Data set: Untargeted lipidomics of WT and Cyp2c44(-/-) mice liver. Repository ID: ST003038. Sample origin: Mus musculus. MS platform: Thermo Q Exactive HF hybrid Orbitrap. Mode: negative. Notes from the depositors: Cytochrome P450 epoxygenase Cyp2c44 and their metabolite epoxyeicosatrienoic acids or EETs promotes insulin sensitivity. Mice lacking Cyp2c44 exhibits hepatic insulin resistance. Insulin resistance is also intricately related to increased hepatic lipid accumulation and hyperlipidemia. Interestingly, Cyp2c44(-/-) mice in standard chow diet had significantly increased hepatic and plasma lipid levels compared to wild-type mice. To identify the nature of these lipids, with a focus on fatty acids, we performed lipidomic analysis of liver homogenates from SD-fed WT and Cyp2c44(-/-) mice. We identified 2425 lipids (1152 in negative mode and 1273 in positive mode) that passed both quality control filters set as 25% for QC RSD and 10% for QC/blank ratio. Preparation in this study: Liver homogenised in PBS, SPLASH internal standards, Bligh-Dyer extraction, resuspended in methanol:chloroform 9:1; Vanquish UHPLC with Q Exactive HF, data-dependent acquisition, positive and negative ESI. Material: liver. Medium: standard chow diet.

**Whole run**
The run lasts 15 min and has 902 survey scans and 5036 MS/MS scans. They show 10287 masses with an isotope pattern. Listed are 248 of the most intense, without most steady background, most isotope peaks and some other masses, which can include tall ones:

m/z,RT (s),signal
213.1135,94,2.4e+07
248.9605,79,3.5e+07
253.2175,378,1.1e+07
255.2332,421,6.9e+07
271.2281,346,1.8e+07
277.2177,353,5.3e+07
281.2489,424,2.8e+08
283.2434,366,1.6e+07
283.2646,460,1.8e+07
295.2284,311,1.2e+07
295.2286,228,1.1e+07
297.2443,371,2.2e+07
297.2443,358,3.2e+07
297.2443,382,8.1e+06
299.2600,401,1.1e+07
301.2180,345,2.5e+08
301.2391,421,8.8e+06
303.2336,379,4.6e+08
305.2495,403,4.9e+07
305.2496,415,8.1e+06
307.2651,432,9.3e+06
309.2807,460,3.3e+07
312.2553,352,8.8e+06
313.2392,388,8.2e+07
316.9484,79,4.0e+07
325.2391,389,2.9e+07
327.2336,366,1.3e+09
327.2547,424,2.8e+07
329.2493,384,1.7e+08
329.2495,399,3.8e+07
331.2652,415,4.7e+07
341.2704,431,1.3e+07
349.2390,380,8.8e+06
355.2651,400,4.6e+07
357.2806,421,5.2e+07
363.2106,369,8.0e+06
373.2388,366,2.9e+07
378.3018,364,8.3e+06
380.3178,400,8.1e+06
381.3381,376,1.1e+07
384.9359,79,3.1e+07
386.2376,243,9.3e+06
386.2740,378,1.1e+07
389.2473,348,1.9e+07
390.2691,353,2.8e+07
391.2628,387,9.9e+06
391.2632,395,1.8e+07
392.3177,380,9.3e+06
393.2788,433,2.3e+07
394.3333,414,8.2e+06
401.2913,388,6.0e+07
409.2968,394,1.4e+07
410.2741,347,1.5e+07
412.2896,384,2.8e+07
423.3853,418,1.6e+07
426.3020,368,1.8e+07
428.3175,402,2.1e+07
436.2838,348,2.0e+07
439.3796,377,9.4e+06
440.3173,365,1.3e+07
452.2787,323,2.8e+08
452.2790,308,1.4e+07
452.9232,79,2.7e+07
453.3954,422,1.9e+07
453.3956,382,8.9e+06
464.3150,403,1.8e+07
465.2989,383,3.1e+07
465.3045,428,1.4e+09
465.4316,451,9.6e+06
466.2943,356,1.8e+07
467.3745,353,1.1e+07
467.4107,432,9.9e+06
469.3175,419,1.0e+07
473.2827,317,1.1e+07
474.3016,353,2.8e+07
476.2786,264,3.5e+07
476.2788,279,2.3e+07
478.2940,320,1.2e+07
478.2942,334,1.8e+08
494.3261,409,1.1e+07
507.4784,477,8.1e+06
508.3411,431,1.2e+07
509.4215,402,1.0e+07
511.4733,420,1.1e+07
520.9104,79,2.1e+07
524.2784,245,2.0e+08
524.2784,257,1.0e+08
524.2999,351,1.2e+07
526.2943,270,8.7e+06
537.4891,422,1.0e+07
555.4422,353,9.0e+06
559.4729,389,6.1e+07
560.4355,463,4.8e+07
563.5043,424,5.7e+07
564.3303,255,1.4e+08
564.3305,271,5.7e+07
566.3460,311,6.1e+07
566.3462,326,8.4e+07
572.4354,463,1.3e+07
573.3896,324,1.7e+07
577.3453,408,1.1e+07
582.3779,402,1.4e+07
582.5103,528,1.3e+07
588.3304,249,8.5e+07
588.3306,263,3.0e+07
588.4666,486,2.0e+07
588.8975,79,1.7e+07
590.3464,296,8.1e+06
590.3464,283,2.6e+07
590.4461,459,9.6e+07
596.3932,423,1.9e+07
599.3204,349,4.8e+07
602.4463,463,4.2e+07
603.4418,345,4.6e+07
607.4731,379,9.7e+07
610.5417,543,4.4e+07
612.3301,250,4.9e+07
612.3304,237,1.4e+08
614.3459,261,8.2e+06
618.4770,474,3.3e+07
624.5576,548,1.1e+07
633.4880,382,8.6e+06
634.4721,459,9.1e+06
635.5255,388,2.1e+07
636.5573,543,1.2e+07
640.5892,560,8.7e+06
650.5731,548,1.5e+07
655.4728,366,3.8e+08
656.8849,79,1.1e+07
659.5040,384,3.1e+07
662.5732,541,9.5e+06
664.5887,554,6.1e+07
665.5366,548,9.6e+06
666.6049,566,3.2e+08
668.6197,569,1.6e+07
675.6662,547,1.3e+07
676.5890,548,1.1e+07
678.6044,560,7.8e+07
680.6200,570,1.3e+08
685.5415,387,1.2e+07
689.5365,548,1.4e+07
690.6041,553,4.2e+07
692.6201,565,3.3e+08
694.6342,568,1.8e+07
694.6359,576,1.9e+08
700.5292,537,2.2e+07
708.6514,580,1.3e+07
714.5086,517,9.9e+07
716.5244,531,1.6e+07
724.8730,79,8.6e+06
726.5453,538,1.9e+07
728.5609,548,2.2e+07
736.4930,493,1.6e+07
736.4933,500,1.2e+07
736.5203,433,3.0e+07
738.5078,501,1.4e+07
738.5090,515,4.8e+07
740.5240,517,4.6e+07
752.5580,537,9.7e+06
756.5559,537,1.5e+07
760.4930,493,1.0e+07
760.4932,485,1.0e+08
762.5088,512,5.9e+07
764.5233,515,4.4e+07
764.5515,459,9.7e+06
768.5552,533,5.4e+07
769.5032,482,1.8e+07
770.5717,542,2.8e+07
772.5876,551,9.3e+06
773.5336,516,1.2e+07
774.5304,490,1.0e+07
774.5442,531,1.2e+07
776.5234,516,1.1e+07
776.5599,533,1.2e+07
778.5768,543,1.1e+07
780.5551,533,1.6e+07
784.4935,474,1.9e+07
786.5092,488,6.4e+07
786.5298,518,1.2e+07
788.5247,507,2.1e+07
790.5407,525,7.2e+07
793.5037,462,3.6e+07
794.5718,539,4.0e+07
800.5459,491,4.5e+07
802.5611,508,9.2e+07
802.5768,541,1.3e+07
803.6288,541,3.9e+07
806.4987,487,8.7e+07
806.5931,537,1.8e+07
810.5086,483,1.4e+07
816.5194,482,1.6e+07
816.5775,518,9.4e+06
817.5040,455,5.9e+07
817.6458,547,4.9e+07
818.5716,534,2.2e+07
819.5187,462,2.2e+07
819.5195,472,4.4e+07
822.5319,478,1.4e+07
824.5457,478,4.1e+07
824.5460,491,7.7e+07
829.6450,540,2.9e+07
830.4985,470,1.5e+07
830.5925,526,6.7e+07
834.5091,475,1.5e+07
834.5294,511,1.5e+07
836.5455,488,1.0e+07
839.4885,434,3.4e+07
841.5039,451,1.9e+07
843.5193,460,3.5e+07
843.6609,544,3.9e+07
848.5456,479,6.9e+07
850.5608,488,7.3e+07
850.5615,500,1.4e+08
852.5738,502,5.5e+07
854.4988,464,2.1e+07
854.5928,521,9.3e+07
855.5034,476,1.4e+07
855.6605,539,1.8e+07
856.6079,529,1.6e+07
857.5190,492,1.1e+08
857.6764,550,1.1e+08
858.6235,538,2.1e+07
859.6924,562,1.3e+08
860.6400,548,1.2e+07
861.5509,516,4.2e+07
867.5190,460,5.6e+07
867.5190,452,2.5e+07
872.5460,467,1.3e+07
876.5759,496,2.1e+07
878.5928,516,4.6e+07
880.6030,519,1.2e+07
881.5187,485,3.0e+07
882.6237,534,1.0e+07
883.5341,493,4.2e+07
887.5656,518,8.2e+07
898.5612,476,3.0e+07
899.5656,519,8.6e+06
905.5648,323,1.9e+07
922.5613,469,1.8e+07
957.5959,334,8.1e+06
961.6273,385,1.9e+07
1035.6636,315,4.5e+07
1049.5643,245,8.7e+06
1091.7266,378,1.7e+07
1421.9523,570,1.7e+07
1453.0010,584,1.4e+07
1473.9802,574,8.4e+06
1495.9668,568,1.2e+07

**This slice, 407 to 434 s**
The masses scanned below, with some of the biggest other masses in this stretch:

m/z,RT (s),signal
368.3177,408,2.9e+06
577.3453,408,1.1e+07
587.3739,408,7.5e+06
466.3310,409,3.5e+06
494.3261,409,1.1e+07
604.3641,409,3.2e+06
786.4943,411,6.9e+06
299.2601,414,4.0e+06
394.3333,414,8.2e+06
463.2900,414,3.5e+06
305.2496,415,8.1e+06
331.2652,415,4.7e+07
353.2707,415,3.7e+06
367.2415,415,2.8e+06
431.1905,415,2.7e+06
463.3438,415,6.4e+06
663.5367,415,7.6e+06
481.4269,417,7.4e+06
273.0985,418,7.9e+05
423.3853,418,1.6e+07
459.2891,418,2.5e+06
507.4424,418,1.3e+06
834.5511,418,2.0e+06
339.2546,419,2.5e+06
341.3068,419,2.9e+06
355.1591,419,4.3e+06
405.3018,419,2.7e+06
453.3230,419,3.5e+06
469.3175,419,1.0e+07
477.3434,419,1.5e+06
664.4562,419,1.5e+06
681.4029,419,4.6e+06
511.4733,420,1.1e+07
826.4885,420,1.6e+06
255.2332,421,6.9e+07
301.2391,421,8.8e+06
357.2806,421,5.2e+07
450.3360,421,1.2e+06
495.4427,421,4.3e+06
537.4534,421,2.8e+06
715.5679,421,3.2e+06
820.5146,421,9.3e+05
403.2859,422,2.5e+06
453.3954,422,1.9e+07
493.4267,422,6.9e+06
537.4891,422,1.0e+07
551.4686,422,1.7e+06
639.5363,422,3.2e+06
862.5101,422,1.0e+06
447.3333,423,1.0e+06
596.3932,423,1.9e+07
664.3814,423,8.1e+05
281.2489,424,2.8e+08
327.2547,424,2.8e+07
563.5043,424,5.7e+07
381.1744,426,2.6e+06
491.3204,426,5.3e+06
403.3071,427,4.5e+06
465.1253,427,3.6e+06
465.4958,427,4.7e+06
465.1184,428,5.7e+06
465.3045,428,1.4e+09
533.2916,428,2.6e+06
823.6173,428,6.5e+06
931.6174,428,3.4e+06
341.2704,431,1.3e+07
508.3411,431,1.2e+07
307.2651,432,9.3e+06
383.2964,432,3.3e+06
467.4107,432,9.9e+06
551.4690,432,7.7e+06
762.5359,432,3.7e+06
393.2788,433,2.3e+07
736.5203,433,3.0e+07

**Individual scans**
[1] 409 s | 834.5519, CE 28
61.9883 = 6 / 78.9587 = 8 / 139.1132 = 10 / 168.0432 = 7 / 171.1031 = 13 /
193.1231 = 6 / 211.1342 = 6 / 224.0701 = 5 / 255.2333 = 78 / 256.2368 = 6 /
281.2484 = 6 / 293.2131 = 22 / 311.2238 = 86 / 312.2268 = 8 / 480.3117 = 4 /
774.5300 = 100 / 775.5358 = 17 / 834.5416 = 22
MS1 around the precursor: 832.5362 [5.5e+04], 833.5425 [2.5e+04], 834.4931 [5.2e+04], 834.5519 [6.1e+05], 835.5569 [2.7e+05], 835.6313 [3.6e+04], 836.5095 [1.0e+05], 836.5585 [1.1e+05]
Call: Likely the lipid PC 34:2;O2 (C42H80NO10P, [M+HCOO]-). Estimated probability 0.90.
Peak formulas, by exact mass: 78.9587 O3P- | 139.1132 C9H15O- | 168.0432 C4H11NO4P- | 171.1031 C9H15O3- | 193.1231 C12H17O2- | 211.1342 C12H19O3- | 224.0701 C7H15NO5P- | 255.2333 C16H31O2- | 281.2484 C18H33O2- | 293.2131 C18H29O3- | 311.2238 C18H31O4- | 480.3117 C23H47NO7P- | 774.5300 C41H77NO10P- loss of C2H4O2 | 834.5416 C43H81NO12P- precursor

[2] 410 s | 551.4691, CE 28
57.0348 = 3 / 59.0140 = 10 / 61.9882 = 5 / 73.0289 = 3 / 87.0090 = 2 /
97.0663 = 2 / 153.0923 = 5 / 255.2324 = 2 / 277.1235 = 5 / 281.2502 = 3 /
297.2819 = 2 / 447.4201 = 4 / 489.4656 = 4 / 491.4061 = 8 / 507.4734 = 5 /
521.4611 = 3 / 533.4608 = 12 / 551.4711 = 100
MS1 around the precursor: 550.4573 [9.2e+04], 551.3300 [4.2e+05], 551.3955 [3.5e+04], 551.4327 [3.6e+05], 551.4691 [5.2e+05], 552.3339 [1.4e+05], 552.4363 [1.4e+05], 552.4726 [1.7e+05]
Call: Composition C34H63O5-; not identified further. The spectrum may be mixed.

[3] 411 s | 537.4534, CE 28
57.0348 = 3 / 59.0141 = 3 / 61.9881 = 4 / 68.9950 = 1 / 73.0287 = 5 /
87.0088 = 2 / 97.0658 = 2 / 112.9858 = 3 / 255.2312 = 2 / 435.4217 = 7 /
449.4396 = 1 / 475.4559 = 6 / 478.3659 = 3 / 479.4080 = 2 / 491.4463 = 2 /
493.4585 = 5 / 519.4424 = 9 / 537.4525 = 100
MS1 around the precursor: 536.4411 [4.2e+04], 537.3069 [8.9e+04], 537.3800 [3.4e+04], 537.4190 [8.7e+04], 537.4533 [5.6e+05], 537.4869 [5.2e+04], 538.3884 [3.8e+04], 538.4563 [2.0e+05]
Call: Composition C33H61O5-; not identified further. This scan alone may not settle the call. Estimated probability 0.94.
Peak formulas, by exact mass: 57.0348 C3H5O- | 59.0141 C2H3O2- | 73.0287 C3H5O2- | 87.0088 C3H3O3- | 97.0658 C6H9O- | 435.4217 C29H55O2- loss of C4H6O3 | 491.4463 C32H59O3- loss of CH2O2 | 519.4424 C33H59O4- loss of H2O | 537.4525 C33H61O5- precursor

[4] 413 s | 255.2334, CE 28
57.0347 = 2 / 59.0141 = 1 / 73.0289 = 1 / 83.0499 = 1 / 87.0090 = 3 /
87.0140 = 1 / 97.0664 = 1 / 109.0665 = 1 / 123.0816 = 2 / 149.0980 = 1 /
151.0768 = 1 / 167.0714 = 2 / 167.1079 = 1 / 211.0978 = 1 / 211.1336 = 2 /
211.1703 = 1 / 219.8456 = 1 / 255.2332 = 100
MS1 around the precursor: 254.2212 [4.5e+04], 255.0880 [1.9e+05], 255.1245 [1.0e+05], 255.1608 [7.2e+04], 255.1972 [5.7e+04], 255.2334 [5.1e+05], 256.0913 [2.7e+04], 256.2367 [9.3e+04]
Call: Likely formula C16H32O2 ([M-H]-, ion C16H31O2-).

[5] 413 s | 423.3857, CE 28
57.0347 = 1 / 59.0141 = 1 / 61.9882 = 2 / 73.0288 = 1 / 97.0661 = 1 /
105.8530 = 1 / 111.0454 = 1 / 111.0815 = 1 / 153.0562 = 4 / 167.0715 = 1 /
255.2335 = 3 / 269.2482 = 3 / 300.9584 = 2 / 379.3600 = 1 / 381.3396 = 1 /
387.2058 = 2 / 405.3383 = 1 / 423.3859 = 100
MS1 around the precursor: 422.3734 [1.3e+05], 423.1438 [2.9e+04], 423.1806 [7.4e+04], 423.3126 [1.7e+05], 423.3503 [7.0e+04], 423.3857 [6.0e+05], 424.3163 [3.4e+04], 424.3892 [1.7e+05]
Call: Best ion formula, uncertain: C27H51O3-. This scan alone may not settle the call. Estimated probability 0.84.
Peak formulas, by exact mass: 57.0347 C3H5O- | 59.0141 C2H3O2- | 73.0288 C3H5O2- | 97.0661 C6H9O- | 111.0454 C6H7O2- | 111.0815 C7H11O- | 255.2335 C16H31O2- loss of C11H20O | 269.2482 C17H33O2- loss of C10H18O | 379.3600 C25H47O2- loss of C2H4O | 381.3396 C24H45O3- loss of C3H6 | 423.3859 C27H51O3- precursor

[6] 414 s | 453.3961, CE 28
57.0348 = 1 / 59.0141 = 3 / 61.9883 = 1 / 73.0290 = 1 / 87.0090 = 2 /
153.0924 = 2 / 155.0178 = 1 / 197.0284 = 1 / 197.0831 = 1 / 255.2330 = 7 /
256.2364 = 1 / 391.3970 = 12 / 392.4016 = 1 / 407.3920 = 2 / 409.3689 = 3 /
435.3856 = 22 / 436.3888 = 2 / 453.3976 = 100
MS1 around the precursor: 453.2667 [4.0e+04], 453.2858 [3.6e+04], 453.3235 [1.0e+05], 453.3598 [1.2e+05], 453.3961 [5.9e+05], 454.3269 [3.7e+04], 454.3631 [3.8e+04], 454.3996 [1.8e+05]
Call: Composition C28H53O4-; not identified further. Estimated probability 1.00.
Peak formulas, by exact mass: 57.0348 C3H5O- | 59.0141 C2H3O2- | 73.0290 C3H5O2- | 87.0090 C3H3O3- | 153.0924 C9H13O2- | 255.2330 C16H31O2- loss of C12H22O2 | 409.3689 C26H49O3- loss of C2H4O | 435.3856 C28H51O3- loss of H2O | 453.3976 C28H53O4- precursor

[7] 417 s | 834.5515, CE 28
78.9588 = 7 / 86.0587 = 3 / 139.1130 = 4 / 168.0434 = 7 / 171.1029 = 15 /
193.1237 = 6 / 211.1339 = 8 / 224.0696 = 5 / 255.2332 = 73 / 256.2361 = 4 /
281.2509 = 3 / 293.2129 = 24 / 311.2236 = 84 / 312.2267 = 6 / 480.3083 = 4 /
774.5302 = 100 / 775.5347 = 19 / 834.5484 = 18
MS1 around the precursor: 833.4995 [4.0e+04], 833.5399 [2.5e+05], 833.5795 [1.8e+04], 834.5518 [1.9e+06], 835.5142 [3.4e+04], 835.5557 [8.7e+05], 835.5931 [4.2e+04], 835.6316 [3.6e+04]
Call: Likely the lipid PC 34:2;O2 (C42H80NO10P, [M+HCOO]-). Estimated probability 0.90.
Peak formulas, by exact mass: 78.9588 O3P- | 168.0434 C4H11NO4P- | 171.1029 C9H15O3- | 193.1237 C12H17O2- | 211.1339 C12H19O3- | 224.0696 C7H15NO5P- | 255.2332 C16H31O2- | 293.2129 C18H29O3- | 311.2236 C18H31O4- | 480.3083 C23H47NO7P- | 774.5302 C41H77NO10P- loss of C2H4O2 | 834.5484 C43H81NO12P- precursor

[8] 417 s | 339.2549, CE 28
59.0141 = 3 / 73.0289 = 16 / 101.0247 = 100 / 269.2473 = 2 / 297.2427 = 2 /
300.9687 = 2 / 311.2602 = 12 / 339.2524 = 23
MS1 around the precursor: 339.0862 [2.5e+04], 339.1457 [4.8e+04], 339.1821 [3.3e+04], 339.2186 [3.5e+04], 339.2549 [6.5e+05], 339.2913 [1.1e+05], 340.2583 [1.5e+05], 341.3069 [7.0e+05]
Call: Likely formula C20H36O4 ([M-H]-, ion C20H35O4-). Estimated probability 0.90.
Peak formulas, by exact mass: 73.0289 C3H5O2- | 101.0247 C4H5O3- | 311.2602 C19H35O3- loss of CO | 339.2524 C20H35O4- precursor

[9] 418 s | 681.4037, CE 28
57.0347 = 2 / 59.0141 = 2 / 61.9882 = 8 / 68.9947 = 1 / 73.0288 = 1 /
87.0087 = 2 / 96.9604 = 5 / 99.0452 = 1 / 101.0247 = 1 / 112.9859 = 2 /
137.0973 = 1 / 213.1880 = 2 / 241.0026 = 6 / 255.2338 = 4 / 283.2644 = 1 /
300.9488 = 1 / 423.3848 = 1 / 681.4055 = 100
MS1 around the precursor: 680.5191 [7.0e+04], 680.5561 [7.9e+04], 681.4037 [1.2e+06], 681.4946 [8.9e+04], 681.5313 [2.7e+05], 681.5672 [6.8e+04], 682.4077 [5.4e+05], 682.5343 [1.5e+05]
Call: Low-mass fragments fit 137.0973 C9H13O-, 101.0247 C4H5O3-, 99.0452 C5H7O2-, 87.0087 C3H3O3-, 59.0141 C2H3O2-, 57.0347 C3H5O-. No confident formula. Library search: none.

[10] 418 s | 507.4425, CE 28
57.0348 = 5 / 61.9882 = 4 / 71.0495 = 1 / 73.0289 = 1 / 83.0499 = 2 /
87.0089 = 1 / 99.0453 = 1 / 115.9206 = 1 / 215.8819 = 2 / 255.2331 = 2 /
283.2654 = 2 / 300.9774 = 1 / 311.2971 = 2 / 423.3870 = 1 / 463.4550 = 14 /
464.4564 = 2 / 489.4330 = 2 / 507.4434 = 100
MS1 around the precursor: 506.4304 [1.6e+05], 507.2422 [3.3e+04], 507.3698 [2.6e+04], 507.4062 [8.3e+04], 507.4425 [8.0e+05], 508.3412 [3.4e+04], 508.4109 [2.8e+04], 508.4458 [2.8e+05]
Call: Composition C32H59O4-; not identified further.

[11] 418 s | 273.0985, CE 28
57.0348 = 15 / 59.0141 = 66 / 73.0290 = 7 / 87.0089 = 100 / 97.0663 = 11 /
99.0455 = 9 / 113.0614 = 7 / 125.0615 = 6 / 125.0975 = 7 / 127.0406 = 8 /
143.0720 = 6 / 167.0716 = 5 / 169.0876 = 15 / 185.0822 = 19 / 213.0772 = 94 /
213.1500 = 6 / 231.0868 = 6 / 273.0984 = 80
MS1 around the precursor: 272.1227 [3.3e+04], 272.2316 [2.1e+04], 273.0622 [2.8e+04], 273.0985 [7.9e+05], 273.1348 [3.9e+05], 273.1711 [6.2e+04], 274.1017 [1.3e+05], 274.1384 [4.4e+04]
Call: Composition C12H17O7-; not identified further. Estimated probability 0.99.
Peak formulas, by exact mass: 57.0348 C3H5O- | 59.0141 C2H3O2- | 73.0290 C3H5O2- | 87.0089 C3H3O3- loss of C9H14O4 | 97.0663 C6H9O- loss of C6H8O6 | 99.0455 C5H7O2- loss of C7H10O5 | 113.0614 C6H9O2- loss of C6H8O5 | 125.0615 C7H9O2- loss of C5H8O5 | 125.0975 C8H13O- loss of C4H4O6 | 127.0406 C6H7O3- loss of C6H10O4 | 143.0720 C7H11O3- loss of C5H6O4 | 167.0716 C9H11O3- loss of C3H6O4 | 169.0876 C9H13O3- loss of C3H4O4 | 185.0822 C9H13O4- loss of C3H4O3 | 213.0772 C10H13O5- loss of C2H4O2 | 231.0868 C10H15O6- loss of C2H2O | 273.0984 C12H17O7- precursor

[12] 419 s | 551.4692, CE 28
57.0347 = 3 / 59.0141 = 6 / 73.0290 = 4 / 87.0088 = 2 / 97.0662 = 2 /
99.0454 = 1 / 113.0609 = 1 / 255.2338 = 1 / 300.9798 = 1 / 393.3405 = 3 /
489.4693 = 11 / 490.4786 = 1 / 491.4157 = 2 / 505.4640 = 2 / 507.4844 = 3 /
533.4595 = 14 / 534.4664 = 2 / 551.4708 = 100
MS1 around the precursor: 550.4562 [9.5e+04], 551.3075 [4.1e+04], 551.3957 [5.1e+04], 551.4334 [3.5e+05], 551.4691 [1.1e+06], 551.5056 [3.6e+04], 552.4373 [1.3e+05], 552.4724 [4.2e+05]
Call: Composition C34H63O5-; not identified further. Estimated probability 0.99.
Peak formulas, by exact mass: 57.0347 C3H5O- | 59.0141 C2H3O2- | 73.0290 C3H5O2- | 87.0088 C3H3O3- | 97.0662 C6H9O- | 99.0454 C5H7O2- | 113.0609 C6H9O2- | 255.2338 C16H31O2- | 489.4693 C33H61O2- loss of CH2O3 | 505.4640 C33H61O3- loss of CH2O2 | 533.4595 C34H61O4- loss of H2O | 534.4664 C34H62O4-• | 551.4708 C34H63O5- precursor

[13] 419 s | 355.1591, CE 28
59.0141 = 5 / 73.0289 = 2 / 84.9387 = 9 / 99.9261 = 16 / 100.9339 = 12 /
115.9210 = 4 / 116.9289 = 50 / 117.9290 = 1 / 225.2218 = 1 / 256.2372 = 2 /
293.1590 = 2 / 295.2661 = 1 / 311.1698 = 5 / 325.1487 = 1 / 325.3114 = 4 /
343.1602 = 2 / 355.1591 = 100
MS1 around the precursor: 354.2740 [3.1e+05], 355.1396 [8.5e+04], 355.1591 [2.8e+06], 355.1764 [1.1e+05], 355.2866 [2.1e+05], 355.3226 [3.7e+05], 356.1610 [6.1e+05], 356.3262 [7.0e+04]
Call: Neutral losses: CO2 to 311.1698. Low-mass fragments fit 59.0141 C2H3O2-. No confident formula. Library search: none.

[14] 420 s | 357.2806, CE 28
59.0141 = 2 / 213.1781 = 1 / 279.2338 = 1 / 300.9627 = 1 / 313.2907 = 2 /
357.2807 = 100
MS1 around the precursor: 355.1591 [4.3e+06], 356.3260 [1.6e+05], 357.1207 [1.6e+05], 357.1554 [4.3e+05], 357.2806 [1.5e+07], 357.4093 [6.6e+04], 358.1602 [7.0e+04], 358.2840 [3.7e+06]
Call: Likely the lipid FA 24:5 (C24H38O2, [M-H]-). Estimated probability 0.77.
Peak formulas, by exact mass: 59.0141 C2H3O2- | 279.2338 C18H31O2- loss of C6H6 | 313.2907 C23H37- loss of CO2 | 357.2807 C24H37O2- precursor

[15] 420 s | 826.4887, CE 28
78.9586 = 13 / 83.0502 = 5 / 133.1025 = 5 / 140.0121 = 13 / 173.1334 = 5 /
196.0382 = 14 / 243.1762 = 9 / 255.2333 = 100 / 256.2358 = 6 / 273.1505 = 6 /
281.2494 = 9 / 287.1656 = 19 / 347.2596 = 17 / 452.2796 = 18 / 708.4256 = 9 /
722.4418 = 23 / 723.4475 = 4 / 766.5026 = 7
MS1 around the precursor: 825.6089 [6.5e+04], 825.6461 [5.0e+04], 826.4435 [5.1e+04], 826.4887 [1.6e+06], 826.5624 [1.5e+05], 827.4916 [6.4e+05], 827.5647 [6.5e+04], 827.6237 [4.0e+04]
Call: A weak lead: PE 38:6;O4, C43H74NO12P, [M-H]-. Estimated probability 0.71.
Peak formulas, by exact mass: 78.9586 O3P- | 83.0502 C5H7O- | 133.1025 C10H13- | 140.0121 C2H7NO4P- | 173.1334 C13H17- | 196.0382 C5H11NO5P- | 243.1762 C17H23O- | 255.2333 C16H31O2- | 273.1505 C17H21O3- | 281.2494 C18H33O2- | 287.1656 C18H23O3- | 347.2596 C22H35O3- | 708.4256 C38H63NO9P- loss of C5H10O3 | 722.4418 C39H65NO9P- loss of C4H8O3

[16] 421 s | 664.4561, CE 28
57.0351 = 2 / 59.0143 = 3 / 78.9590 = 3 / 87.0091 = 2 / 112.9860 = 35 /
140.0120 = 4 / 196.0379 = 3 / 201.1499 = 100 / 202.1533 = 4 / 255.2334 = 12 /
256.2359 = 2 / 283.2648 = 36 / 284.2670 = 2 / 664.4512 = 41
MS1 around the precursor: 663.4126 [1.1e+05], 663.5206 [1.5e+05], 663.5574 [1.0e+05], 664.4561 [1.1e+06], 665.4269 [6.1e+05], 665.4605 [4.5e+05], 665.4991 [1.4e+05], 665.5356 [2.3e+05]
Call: Likely formula C34H68NO9P ([M-H]-, ion C34H67NO9P-). Estimated probability 0.94.
Peak formulas, by exact mass: 140.0120 C2H7NO4P- | 201.1499 C11H21O3- | 255.2334 C16H31O2- | 283.2648 C18H35O2- | 664.4512 C34H67NO9P- precursor

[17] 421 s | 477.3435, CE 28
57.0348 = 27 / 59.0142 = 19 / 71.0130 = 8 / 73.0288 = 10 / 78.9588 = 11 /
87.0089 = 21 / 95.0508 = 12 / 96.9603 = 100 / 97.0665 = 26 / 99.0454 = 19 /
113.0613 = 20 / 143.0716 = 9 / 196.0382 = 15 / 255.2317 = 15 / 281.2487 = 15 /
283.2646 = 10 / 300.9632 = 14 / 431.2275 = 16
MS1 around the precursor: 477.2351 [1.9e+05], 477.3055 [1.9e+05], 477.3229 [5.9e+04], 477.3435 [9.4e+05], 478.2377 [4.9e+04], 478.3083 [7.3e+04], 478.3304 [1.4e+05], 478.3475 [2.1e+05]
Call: Low-mass fragments fit 143.0716 C7H11O3-, 113.0613 C6H9O2-, 99.0454 C5H7O2-, 97.0665 C6H9O-, 95.0508 C6H7O-, 87.0089 C3H3O3-, 59.0142 C2H3O2-, 57.0348 C3H5O-. No confident formula. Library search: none.

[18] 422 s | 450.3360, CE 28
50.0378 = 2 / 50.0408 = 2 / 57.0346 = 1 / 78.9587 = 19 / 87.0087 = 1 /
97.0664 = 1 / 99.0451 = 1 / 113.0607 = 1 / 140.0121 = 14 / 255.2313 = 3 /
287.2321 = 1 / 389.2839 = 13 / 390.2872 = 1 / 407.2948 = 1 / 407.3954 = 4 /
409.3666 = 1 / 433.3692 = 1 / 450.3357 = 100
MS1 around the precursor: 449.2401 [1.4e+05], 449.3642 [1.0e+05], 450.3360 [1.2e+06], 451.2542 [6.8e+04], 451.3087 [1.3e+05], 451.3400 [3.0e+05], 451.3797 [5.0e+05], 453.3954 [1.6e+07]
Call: Likely formula C23H50NO5P ([M-H]-, ion C23H49NO5P-). Estimated probability 0.80.
Possible structures for C23H50NO5P [M-H]- (probability): 6% CCCCCCCCCCCCCCCCCCC(CO)COP(=O)(O)OCCN (in silico) | 5% 2-aminoethyl 3-octadecoxypropyl hydrogen phosphate, CCCCCCCCCCCCCCCCCCOCCCOP(=O)(O)OCCN | 89% other
Peak formulas, by exact mass: 57.0346 C3H5O- | 78.9587 O3P- | 140.0121 C2H7NO4P- | 389.2839 C21H42O4P- loss of C2H7NO | 407.2948 C21H44O5P- loss of C2H5N | 450.3357 C23H49NO5P- precursor

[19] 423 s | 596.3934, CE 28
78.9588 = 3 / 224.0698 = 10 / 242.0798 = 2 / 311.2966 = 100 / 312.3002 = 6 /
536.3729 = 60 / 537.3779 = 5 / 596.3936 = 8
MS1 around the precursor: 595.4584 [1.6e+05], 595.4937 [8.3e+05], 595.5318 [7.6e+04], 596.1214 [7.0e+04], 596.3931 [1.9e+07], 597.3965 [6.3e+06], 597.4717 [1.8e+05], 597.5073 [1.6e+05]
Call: LPC 20:0, C28H58NO7P, [M+HCOO]-; lysophosphatidylcholine by its class-specific fragments. The spectrum gives chain length, not branching or attachment site.
Peak formulas, by exact mass: 224.0698 C7H15NO5P- | 311.2966 C20H39O2- | 536.3729 C27H55NO7P- loss of C2H4O2 | 596.3936 C29H59NO9P- precursor

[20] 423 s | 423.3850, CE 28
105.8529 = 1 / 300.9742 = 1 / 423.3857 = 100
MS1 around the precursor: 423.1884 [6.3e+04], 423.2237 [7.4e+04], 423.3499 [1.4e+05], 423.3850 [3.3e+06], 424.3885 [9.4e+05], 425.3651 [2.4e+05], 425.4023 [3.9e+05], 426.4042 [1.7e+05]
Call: Composition C27H51O3-; not identified further. This scan alone may not settle the call.

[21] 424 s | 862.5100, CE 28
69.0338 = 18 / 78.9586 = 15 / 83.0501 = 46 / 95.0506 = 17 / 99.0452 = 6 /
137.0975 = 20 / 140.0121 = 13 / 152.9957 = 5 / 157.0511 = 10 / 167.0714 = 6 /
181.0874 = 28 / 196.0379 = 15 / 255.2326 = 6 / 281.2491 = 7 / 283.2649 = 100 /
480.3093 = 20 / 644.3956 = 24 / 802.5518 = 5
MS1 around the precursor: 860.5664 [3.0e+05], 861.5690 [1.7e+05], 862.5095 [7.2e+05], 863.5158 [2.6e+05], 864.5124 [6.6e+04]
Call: Best ion formula, uncertain: C43H77NO14P-. Another ion of the same compound would help confirm this. Estimated probability 0.73.
Peak formulas, by exact mass: 69.0338 C4H5O- | 78.9586 O3P- | 83.0501 C5H7O- | 95.0506 C6H7O- | 99.0452 C5H7O2- | 137.0975 C9H13O- | 140.0121 C2H7NO4P- | 152.9957 C3H6O5P- | 157.0511 C7H9O4- | 167.0714 C9H11O3- | 181.0874 C10H13O3- | 196.0379 C5H11NO5P- | 255.2326 C16H31O2- | 281.2491 C18H33O2- | 283.2649 C18H35O2- | 480.3093 C23H47NO7P- | 644.3956 C33H59NO9P-

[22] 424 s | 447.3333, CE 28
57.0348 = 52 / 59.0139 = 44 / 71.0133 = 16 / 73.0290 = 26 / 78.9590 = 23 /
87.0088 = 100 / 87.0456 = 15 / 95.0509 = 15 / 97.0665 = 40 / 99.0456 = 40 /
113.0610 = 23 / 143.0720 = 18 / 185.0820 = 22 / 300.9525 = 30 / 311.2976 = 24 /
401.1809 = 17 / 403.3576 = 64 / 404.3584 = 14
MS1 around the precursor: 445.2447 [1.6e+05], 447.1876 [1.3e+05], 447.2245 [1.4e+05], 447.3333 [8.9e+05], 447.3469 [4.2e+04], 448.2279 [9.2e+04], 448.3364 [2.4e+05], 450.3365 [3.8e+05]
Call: Best ion formula, uncertain: C24H47O7-. Estimated probability 0.51.
Peak formulas, by exact mass: 57.0348 C3H5O- | 59.0139 C2H3O2- | 71.0133 C3H3O2- | 73.0290 C3H5O2- | 87.0088 C3H3O3- | 87.0456 C4H7O2- | 95.0509 C6H7O- | 97.0665 C6H9O- | 99.0456 C5H7O2- | 113.0610 C6H9O2- | 143.0720 C7H11O3- | 185.0820 C9H13O4-

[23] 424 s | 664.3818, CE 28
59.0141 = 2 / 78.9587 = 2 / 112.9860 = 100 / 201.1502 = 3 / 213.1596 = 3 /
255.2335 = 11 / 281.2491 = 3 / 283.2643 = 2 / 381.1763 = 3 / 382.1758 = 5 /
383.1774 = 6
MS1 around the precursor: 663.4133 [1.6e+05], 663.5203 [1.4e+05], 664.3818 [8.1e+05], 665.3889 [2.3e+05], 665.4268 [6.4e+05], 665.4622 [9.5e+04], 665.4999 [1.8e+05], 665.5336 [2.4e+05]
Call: Appears at about the same time as scan 19, and the two masses fit one molecule, C28H58NO7P, as [M+HCOO]- there and [M+HCOO+HCOONa]- here. That would make the ion C30H60NNaO11P-.
Peak formulas, by exact mass: 112.9860 C2H2NaO4- | 255.2335 C16H31O2-

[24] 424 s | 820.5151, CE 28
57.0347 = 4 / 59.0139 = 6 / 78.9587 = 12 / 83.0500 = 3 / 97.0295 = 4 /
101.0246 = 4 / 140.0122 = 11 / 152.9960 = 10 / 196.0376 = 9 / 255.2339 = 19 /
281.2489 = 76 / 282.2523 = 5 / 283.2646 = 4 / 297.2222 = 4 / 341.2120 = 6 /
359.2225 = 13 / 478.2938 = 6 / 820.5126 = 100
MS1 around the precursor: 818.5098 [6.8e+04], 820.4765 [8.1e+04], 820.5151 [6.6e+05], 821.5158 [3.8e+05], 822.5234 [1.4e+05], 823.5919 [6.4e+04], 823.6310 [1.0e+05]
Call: Likely the lipid PE 40:7;O2 (C45H76NO10P, [M-H]-). Estimated probability 0.77.
Peak formulas, by exact mass: 57.0347 C3H5O- | 59.0139 C2H3O2- | 78.9587 O3P- | 83.0500 C5H7O- | 97.0295 C5H5O2- | 101.0246 C4H5O3- | 140.0122 C2H7NO4P- | 152.9960 C3H6O5P- | 196.0376 C5H11NO5P- | 255.2339 C16H31O2- | 281.2489 C18H33O2- | 283.2646 C18H35O2- | 297.2222 C21H29O- | 341.2120 C22H29O3- | 478.2938 C23H45NO7P- | 820.5126 C45H75NO10P- precursor

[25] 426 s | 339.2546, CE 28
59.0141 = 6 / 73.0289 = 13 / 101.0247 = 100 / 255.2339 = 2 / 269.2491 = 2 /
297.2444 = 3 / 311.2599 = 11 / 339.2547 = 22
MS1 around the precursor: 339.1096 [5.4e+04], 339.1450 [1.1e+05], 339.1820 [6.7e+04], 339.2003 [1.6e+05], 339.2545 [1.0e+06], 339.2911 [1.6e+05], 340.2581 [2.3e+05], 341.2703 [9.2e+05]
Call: Composition C20H35O4-; not identified further. Estimated probability 0.97.
Peak formulas, by exact mass: 59.0141 C2H3O2- | 73.0289 C3H5O2- | 101.0247 C4H5O3- | 311.2599 C19H35O3- loss of CO | 339.2547 C20H35O4- precursor

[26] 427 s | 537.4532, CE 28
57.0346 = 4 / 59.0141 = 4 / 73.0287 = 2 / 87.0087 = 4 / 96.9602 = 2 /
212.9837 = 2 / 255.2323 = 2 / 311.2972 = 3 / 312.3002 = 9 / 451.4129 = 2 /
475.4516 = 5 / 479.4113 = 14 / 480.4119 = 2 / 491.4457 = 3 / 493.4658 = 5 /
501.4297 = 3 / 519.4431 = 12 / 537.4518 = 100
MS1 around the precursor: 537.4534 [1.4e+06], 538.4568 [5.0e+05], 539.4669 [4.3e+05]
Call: Composition C33H61O5-; not identified further. Estimated probability 0.99.
Peak formulas, by exact mass: 57.0346 C3H5O- | 59.0141 C2H3O2- | 73.0287 C3H5O2- | 87.0087 C3H3O3- | 255.2323 C16H31O2- | 311.2972 C20H39O2- | 475.4516 C32H59O2- loss of CH2O3 | 479.4113 C30H55O4- loss of C3H6O | 491.4457 C32H59O3- loss of CH2O2 | 519.4431 C33H59O4- loss of H2O | 537.4518 C33H61O5- precursor

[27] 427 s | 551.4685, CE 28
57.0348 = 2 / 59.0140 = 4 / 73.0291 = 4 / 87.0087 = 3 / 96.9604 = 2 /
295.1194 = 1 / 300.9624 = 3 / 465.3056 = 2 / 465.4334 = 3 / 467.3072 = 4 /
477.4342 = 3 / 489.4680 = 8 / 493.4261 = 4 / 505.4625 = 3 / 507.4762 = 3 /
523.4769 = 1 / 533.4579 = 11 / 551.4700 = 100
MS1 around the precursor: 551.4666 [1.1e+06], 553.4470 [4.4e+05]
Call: Composition C34H63O5-; not identified further. Estimated probability 1.00.
Peak formulas, by exact mass: 57.0348 C3H5O- | 59.0140 C2H3O2- | 73.0291 C3H5O2- | 87.0087 C3H3O3- | 465.4334 C30H57O3- loss of C4H6O2 | 489.4680 C33H61O2- loss of CH2O3 | 493.4261 C31H57O4- loss of C3H6O | 505.4625 C33H61O3- loss of CH2O2 | 533.4579 C34H61O4- loss of H2O | 551.4700 C34H63O5- precursor

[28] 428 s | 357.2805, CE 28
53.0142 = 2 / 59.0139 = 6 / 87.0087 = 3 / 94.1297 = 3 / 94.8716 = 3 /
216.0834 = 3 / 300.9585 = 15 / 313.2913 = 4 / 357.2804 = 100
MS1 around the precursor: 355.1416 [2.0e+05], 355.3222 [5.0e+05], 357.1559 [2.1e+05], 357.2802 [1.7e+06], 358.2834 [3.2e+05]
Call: Best ion formula, uncertain: C24H37O2-.

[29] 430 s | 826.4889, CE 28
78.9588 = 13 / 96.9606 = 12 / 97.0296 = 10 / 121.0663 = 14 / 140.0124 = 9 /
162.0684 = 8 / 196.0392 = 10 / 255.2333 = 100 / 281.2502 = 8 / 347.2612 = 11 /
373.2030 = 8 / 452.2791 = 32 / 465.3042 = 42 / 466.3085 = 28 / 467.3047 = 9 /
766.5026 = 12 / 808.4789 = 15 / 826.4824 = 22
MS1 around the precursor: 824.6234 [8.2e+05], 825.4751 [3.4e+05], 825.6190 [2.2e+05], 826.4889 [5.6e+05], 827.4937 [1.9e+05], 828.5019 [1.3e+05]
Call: Likely the lipid PE 38:6;O4 (C43H74NO12P, [M-H]-). Estimated probability 0.71.
Peak formulas, by exact mass: 78.9588 O3P- | 97.0296 C5H5O2- | 121.0663 C8H9O- | 140.0124 C2H7NO4P- | 196.0392 C5H11NO5P- | 255.2333 C16H31O2- | 281.2502 C18H33O2- | 347.2612 C22H35O3- | 373.2030 C22H29O5- | 452.2791 C21H43NO7P- | 466.3085 C26H45NO4P- | 808.4789 C43H71NO11P- loss of H2O | 826.4824 C43H73NO12P- precursor

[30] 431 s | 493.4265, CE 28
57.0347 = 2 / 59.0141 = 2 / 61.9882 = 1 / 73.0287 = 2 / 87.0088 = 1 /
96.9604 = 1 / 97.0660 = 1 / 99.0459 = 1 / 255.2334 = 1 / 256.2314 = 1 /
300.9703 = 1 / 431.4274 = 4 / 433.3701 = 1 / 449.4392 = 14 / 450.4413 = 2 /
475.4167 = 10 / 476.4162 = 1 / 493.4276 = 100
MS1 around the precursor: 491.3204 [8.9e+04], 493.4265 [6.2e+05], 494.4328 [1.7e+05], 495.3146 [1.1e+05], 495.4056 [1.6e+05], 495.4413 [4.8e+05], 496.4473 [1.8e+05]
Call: Composition C31H57O4-; not identified further. Estimated probability 1.00. Likely class: Fatty Acyls.
Peak formulas, by exact mass: 57.0347 C3H5O- | 59.0141 C2H3O2- | 73.0287 C3H5O2- | 87.0088 C3H3O3- | 97.0660 C6H9O- | 99.0459 C5H7O2- | 255.2334 C16H31O2- | 431.4274 C30H55O- loss of CH2O3 | 433.3701 C28H49O3- loss of C3H8O | 475.4167 C31H55O3- loss of H2O | 493.4276 C31H57O4- precursor

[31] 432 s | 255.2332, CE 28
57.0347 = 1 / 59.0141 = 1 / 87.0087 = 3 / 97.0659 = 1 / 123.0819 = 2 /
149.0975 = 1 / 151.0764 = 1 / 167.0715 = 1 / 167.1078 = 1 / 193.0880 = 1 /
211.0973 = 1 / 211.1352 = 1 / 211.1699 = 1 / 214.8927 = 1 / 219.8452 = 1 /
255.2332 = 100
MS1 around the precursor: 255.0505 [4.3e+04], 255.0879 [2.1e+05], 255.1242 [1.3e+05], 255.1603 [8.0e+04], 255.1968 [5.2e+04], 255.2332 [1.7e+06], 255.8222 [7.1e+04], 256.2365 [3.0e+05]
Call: Likely formula C16H32O2 ([M-H]-, ion C16H31O2-).

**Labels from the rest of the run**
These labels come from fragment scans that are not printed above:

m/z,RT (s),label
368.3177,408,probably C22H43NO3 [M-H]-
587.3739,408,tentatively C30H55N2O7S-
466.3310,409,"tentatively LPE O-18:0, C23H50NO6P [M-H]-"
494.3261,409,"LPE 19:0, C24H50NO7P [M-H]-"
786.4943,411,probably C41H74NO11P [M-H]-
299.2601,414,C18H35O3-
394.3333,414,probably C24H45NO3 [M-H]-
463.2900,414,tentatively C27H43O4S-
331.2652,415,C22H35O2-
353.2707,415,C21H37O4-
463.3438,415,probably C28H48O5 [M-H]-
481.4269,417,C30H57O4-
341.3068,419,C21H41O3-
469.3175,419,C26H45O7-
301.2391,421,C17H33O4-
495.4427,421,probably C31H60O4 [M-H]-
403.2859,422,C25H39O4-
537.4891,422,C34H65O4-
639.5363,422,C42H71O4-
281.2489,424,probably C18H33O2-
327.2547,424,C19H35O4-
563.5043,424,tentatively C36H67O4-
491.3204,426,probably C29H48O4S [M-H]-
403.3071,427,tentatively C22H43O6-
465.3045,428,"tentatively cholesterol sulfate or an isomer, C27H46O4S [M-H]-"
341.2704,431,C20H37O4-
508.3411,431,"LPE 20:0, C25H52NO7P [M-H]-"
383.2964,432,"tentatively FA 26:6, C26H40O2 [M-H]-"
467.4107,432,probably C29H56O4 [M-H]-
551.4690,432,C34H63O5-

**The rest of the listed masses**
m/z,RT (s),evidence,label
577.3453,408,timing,probably [M+Cl]- of the molecule that gives 587.3739 (tentatively C29H54N2O5S)
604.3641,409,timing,probably [M+NO3]- of the molecule that gives 587.3739 (tentatively C29H54N2O5S)
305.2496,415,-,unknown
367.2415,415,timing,probably [M+Cl]- of the molecule that gives 331.2652 (C22H36O2)
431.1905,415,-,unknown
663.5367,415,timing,probably [2M-H]- of the molecule that gives 331.2652 (C22H36O2)
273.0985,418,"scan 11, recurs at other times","C12H17O7- (perhaps background, or a peak's tail)"
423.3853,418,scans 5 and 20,tentatively C27H51O3-
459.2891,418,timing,probably [M+Cl]- of the molecule that gives 469.3175 (C25H44O5)
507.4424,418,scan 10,probably C32H59O4-
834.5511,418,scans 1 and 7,"likely PC 34:2;O2, C42H80NO10P [M+HCOO]-"
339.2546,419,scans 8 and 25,probably C20H36O4 [M-H]-
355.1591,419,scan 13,unknown
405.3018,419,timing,probably [M-H-H2O]- of the molecule that gives 469.3175 (C25H44O5)
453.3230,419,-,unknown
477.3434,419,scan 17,unknown
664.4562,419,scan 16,probably C34H68NO9P [M-H]-
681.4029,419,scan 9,unknown
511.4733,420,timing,probably [2M-H]- of the molecule that gives 255.2332 (C16H32O2)
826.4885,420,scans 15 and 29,"likely PE 38:6;O4, C43H74NO12P [M-H]-"
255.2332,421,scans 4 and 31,probably C16H32O2 [M-H]-
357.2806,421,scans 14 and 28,"likely FA 24:5, C24H38O2 [M-H]-"
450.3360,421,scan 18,probably C23H50NO5P [M-H]-
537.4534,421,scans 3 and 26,probably C33H61O5-
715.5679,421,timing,probably [2M-H]- of the molecule that gives 357.2806 (likely FA 24:5)
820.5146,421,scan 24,"likely PE 40:7;O2, C45H76NO10P [M-H]-"
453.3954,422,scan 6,C28H53O4-
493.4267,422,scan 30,C31H57O4-
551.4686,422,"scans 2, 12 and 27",probably C34H63O5- (the spectrum may be mixed)
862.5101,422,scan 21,tentatively C43H77NO14P-
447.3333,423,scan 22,tentatively C24H47O7-
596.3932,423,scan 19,"LPC 20:0, C28H58NO7P [M+HCOO]-"
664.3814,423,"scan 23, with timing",probably [M+HCOO+HCOONa]- of the molecule that gives 596.3932 (LPC 20:0)
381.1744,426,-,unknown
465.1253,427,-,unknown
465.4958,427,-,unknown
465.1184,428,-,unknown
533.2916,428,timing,probably [M-H+HCOONa]- of the molecule that gives 465.3045 (tentatively cholesterol sulfate or an isomer)
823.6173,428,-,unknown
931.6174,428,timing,probably [2M-H]- of the molecule that gives 465.3045 (tentatively cholesterol sulfate or an isomer)
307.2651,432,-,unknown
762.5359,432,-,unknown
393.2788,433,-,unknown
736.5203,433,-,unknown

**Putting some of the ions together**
- At 408 s, 3 masses probably come from one molecule, C29H54N2O5S: 587.3739 [M+HCOO]-, 577.3453 [M+Cl]- and 604.3641 [M+NO3]-.
- At 415 s, 3 masses probably come from one molecule, C22H36O2: 331.2652 [M-H]-, 367.2415 [M+Cl]- and 663.5367 [2M-H]-.
- At 419 s, 3 masses probably come from one molecule, C25H44O5: 469.3175 [M+HCOO]-, 459.2891 [M+Cl]- and 405.3018 [M-H-H2O]-.
- At 421 s, 2 masses probably come from one molecule, likely FA 24:5 (C24H38O2): 357.2806 [M-H]- and 715.5679 [2M-H]-.
- At 421 s, 2 masses probably come from one molecule, C16H32O2: 255.2332 [M-H]- and 511.4733 [2M-H]-.
- At 423 s, 2 masses probably come from one molecule, LPC 20:0 (C28H58NO7P): 596.3932 [M+HCOO]- and 664.3814 [M+HCOO+HCOONa]-.
- At 428 s, 3 masses probably come from one molecule, tentatively cholesterol sulfate or an isomer (C27H46O4S): 465.3045 [M-H]-, 533.2916 [M-H+HCOONa]- and 931.6174 [2M-H]-.